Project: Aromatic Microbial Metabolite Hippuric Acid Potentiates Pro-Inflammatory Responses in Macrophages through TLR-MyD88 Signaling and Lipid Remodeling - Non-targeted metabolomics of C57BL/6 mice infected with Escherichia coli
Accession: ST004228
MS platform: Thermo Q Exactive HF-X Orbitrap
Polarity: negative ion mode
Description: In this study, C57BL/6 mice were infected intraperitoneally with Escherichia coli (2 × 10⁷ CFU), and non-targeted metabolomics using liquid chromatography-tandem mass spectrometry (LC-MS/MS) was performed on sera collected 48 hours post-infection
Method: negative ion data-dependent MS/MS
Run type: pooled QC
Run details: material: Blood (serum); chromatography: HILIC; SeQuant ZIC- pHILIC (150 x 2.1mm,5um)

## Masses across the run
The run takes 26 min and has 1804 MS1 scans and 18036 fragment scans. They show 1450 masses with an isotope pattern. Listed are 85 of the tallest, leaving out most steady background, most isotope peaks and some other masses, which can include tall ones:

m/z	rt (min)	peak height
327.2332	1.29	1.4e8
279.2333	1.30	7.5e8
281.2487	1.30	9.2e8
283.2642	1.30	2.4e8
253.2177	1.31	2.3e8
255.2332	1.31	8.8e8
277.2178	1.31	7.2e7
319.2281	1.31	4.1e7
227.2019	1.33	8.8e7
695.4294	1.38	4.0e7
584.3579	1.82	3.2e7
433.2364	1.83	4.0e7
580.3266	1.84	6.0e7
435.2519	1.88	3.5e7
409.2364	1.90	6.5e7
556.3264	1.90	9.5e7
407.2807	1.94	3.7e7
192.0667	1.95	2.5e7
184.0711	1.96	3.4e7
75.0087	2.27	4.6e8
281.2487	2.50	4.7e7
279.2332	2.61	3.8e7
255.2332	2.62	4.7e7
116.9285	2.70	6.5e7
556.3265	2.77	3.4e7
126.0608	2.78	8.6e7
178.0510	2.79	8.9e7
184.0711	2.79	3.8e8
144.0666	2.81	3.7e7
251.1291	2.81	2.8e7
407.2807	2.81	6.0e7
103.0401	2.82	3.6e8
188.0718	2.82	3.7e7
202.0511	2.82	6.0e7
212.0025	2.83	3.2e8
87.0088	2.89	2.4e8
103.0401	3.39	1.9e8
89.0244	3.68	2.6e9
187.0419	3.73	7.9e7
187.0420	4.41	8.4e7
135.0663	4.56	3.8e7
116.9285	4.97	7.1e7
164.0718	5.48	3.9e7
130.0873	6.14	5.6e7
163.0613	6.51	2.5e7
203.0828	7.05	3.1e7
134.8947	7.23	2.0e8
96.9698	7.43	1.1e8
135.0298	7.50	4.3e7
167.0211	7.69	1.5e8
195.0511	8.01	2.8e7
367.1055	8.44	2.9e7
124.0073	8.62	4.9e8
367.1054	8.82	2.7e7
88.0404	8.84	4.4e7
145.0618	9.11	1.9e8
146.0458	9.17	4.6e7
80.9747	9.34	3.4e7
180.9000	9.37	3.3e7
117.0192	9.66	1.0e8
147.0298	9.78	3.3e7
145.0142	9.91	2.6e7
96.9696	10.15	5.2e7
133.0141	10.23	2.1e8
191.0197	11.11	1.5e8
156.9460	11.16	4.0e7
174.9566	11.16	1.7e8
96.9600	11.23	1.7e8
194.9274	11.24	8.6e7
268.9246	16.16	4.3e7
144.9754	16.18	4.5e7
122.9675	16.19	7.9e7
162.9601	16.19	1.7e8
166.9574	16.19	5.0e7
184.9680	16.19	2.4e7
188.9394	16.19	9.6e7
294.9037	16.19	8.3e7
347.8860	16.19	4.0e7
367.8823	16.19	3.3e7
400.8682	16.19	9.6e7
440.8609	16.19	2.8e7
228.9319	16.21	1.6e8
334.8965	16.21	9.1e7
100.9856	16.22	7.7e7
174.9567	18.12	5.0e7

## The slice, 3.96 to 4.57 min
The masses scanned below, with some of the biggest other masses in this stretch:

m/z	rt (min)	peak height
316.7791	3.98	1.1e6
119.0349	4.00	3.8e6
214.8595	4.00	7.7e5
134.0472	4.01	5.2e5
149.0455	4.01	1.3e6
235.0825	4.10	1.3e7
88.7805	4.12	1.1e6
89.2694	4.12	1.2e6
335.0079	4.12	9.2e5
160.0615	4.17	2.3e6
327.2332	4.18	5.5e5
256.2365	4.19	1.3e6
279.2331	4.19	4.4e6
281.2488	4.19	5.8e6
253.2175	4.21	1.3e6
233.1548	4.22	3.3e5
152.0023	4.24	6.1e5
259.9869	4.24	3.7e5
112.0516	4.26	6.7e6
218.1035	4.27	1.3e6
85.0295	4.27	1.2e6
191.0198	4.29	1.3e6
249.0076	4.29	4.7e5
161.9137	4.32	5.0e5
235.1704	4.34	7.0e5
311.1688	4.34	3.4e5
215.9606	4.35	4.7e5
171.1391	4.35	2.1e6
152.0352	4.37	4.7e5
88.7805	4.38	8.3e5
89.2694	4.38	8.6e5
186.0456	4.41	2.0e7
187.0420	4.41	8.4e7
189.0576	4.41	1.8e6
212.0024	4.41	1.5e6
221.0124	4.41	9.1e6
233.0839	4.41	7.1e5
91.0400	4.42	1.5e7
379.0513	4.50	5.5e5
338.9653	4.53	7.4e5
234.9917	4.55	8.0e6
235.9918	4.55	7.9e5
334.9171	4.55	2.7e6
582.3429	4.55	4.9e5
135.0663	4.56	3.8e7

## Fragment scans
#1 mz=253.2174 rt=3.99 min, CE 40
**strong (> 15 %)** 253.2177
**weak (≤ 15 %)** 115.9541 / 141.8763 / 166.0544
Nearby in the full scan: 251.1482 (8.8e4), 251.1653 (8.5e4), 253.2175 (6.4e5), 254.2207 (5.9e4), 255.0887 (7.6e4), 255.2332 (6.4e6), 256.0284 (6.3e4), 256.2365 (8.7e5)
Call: Ion formula probably C16H29O2-.

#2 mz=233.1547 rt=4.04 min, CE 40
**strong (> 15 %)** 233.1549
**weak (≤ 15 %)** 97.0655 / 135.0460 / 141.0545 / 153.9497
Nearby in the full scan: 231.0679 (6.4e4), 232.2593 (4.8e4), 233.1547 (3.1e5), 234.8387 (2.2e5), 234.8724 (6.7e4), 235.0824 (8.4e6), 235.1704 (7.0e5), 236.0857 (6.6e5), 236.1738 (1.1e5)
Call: The ion is C15H21O2-.
Peak formulas, by exact mass:
  233.1549: C15H21O2- precursor
  135.0460: C8H7O2-
  97.0655: C6H9O-

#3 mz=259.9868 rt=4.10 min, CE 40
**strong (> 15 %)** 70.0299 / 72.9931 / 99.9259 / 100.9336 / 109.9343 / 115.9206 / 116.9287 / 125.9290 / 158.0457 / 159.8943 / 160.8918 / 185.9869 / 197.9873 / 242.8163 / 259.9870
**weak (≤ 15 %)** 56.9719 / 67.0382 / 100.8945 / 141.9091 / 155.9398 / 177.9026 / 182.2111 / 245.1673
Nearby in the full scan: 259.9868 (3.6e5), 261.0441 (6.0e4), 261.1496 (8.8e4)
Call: Reads as inorganic or metal-containing ion.

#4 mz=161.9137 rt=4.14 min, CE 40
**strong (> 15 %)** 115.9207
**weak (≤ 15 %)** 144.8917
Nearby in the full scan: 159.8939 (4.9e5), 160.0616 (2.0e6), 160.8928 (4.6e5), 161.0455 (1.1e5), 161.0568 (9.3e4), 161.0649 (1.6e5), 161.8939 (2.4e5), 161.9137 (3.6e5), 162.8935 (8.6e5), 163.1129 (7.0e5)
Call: Reads as inorganic or metal-containing ion.

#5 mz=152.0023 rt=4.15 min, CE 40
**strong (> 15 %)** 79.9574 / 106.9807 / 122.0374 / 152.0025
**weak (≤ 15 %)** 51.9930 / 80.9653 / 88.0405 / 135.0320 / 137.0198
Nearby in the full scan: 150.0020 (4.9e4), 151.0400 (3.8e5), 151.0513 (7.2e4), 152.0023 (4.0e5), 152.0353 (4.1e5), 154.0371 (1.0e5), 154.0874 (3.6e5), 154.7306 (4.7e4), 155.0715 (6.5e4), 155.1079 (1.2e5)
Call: C3H6NO4S-; most likely C3H7NO4S as [M-H]-. No structure assigned. The spectrum may be mixed.
Chance of each structure for C3H7NO4S [M-H]-:
  2-formamidoethanesulfonic acid, O=CNCCS(=O)(=O)O (in silico): 0.16
  something else: 0.84
Peak formulas, by exact mass:
  152.0025: C3H6NO4S- precursor
  106.9807: C2H3O3S-
  88.0405: C3H6NO2-
  80.9653: HO3S-

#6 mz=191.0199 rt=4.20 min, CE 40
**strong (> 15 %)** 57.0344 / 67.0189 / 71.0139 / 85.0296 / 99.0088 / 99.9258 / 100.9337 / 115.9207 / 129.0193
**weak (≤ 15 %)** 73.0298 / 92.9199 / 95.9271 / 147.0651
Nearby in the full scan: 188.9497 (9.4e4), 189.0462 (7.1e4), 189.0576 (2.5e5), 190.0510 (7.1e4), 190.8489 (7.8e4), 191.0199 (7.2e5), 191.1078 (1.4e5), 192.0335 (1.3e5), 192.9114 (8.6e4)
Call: C6H7O7-; most likely C6H8O7 as [M-H]-. No structure assigned.
Peak formulas, by exact mass:
  129.0193: C5H5O4-
  99.0088: C4H3O3-
  85.0296: C4H5O2-
  73.0298: C3H5O2-
  71.0139: C3H3O2-
  67.0189: C4H3O-
  57.0344: C3H5O-

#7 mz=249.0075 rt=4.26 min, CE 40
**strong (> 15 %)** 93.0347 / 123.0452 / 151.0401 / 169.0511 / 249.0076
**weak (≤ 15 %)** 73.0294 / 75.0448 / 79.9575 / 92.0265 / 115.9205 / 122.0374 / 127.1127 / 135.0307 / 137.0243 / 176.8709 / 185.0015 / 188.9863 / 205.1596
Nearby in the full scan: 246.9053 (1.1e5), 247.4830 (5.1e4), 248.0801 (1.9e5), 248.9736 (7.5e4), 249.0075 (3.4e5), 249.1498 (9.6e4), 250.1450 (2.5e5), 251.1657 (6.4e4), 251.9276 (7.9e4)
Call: C8H9O7S-; most likely C8H10O7S as [M-H]-. No structure assigned.
Chance of each structure for C8H10O7S [M-H]-:
  O=S(=O)(O)Oc1cc(C(O)CO)ccc1O (in silico): 0.09
  3,4-Dihydroxyphenylglycol O-sulfate, O=S(=O)(O)Oc1ccc(C(O)CO)cc1O: 0.09
  something else: 0.82
Peak formulas, by exact mass:
  249.0076: C8H9O7S- precursor
  169.0511: C8H9O4-
  151.0401: C8H7O3-
  137.0243: C7H5O3-
  135.0307: C4H7O5-
  123.0452: C7H7O2-
  93.0347: C6H5O-

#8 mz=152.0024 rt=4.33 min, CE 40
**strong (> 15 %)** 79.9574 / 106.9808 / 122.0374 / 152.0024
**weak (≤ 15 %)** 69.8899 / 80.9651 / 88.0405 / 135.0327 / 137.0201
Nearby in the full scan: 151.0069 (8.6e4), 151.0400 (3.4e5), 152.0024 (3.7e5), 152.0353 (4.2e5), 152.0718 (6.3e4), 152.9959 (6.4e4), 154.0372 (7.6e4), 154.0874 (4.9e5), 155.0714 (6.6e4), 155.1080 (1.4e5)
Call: C3H6NO4S-; most likely C3H7NO4S as [M-H]-. No structure assigned. Class: Organic sulfonic acids and derivatives. The spectrum may be mixed.
Chance of each structure for C3H7NO4S [M-H]-:
  2-formamidoethanesulfonic acid, O=CNCCS(=O)(=O)O (in silico): 0.16
  something else: 0.84
Peak formulas, by exact mass:
  152.0024: C3H6NO4S- precursor
  106.9808: C2H3O3S-
  88.0405: C3H6NO2-
  80.9651: HO3S-

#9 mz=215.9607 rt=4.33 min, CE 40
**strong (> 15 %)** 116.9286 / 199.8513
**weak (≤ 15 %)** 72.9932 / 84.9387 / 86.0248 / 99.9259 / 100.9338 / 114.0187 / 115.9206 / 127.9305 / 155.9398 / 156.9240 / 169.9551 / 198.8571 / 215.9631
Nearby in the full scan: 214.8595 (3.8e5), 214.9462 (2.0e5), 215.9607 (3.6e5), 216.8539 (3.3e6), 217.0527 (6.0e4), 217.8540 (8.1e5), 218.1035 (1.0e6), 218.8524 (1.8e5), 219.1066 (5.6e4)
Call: Reads as inorganic or metal-containing ion.

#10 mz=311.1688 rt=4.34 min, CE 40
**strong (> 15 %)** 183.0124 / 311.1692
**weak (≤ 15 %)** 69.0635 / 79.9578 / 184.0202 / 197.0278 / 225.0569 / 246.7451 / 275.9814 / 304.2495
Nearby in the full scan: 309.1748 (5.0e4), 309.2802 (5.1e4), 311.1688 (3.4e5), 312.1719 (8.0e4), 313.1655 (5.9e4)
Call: The ion is C17H27O3S-. Class: Benzene and substituted derivatives.
Peak formulas, by exact mass:
  311.1692: C17H27O3S- precursor
  197.0278: C9H9O3S-
  184.0202: C8H8O3S-•
  183.0124: C8H7O3S-

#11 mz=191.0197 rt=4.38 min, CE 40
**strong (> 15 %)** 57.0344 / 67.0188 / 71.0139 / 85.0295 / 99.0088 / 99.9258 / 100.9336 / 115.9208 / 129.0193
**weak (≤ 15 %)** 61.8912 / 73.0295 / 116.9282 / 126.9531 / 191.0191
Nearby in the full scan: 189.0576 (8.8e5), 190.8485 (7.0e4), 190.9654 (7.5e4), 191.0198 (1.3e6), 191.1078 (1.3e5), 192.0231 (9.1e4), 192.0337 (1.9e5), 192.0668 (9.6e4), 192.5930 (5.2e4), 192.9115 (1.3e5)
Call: C6H7O7-; most likely C6H8O7 as [M-H]-. No structure assigned.
Peak formulas, by exact mass:
  191.0191: C6H7O7- precursor
  129.0193: C5H5O4-
  99.0088: C4H3O3-
  85.0295: C4H5O2-
  73.0295: C3H5O2-
  71.0139: C3H3O2-
  67.0188: C4H3O-
  57.0344: C3H5O-

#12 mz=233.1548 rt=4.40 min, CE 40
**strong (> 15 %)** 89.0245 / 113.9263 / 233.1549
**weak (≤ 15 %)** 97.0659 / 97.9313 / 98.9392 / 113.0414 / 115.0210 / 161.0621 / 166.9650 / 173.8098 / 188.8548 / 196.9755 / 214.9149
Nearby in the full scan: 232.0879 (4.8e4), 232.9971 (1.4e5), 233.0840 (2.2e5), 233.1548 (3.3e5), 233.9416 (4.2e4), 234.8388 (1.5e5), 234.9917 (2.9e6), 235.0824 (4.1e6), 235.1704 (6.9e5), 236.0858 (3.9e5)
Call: Ion formula probably C15H21O2-. The spectrum may be mixed.

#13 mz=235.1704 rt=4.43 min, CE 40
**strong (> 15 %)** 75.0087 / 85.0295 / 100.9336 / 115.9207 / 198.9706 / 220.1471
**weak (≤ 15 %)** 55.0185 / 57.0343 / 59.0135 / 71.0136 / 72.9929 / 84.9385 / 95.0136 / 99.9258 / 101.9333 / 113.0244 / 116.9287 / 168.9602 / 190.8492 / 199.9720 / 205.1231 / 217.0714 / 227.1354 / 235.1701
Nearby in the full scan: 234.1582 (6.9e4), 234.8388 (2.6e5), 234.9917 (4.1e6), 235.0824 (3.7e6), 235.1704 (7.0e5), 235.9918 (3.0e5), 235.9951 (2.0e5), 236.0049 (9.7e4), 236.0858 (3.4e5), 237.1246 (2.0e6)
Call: C15H23O2-; most likely C15H24O2 as [M-H]-. No structure assigned. Much of the strong signal is not assigned to this ion. The spectrum may be mixed.

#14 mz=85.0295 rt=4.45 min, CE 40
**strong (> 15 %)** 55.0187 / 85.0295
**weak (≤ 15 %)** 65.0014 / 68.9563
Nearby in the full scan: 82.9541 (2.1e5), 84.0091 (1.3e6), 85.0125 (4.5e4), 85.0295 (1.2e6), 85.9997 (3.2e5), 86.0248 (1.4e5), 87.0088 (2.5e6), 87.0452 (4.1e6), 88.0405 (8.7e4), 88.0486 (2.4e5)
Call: C4H5O2-; most likely C4H6O2 as [M-H]-. No structure assigned.
Chance of each structure for C4H6O2 [M-H]-:
  Cyclopropane carboxylic acid, O=C(O)C1CC1: 0.16
  Crotonic acid, CC=CC(=O)O: 0.08
  Methacrylic acid, C=C(C)C(=O)O: 0.08
  1,4-Butynediol, OCC#CCO: 0.07
  something else: 0.61
Peak formulas, by exact mass:
  85.0295: C4H5O2- precursor
  55.0187: C3H3O-

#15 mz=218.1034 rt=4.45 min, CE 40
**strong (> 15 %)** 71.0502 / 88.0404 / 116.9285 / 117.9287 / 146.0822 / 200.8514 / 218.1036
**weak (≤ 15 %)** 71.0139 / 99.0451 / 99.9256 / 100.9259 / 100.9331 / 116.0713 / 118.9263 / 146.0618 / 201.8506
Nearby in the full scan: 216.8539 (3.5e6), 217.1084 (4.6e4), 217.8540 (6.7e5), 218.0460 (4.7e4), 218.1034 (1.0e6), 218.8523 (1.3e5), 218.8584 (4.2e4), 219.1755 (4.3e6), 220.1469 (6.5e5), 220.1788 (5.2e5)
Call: The ion is C9H16NO5-.

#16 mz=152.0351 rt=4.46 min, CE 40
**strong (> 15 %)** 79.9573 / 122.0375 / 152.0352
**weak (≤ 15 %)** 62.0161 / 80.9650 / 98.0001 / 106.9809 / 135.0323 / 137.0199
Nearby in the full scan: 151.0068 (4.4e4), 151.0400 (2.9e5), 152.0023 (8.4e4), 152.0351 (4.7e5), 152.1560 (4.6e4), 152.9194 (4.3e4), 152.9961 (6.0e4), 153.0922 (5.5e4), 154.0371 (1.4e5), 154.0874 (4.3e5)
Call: The ion is C7H6NO3-. This scan alone may not settle the call.

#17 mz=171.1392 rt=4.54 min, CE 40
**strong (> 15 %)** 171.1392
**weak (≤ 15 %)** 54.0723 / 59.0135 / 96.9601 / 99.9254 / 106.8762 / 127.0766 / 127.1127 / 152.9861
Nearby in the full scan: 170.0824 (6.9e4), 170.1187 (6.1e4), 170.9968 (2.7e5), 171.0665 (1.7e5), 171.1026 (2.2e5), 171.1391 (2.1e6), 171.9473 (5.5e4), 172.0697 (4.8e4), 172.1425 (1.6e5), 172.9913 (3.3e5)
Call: C10H19O2-; most likely C10H20O2 as [M-H]-. No structure assigned.

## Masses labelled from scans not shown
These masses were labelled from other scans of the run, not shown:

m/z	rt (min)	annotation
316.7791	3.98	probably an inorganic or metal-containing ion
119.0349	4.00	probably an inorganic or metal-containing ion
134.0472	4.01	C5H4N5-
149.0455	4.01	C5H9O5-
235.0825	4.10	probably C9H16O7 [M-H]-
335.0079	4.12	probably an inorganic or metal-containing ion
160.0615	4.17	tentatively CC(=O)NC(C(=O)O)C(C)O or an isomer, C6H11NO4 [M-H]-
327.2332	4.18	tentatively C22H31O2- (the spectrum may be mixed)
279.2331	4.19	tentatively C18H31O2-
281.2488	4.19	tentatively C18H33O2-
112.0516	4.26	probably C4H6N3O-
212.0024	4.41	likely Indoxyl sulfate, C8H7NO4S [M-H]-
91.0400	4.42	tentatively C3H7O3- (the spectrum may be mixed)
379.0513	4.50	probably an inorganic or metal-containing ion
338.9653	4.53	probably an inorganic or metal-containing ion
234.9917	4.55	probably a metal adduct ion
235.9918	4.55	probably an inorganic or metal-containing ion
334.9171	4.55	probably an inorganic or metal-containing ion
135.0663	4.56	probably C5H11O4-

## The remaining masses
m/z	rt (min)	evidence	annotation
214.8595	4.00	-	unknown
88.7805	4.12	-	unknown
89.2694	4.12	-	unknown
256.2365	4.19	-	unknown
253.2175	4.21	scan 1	tentatively C16H29O2-
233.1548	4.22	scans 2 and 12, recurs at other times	C15H21O2- (perhaps background, or a peak's tail)
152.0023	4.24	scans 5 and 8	probably C3H7NO4S [M-H]- (the spectrum may be mixed)
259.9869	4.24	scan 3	probably an inorganic or metal-containing ion
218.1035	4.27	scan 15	probably C9H16NO5-
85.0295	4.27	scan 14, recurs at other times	probably C4H6O2 [M-H]- (perhaps background, or a peak's tail)
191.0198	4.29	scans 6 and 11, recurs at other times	probably C6H8O7 [M-H]- (perhaps background, or a peak's tail)
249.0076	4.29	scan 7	probably C8H10O7S [M-H]-
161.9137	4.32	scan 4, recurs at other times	probably an inorganic or metal-containing ion (perhaps background, or a peak's tail)
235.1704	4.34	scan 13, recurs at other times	probably C15H24O2 [M-H]- (the spectrum may be mixed) (perhaps background, or a peak's tail)
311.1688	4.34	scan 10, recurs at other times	C17H27O3S- (perhaps background, or a peak's tail)
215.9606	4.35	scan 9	probably an inorganic or metal-containing ion
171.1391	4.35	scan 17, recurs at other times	probably C10H20O2 [M-H]- (perhaps background, or a peak's tail)
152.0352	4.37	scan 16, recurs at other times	probably C7H6NO3- (perhaps background, or a peak's tail)
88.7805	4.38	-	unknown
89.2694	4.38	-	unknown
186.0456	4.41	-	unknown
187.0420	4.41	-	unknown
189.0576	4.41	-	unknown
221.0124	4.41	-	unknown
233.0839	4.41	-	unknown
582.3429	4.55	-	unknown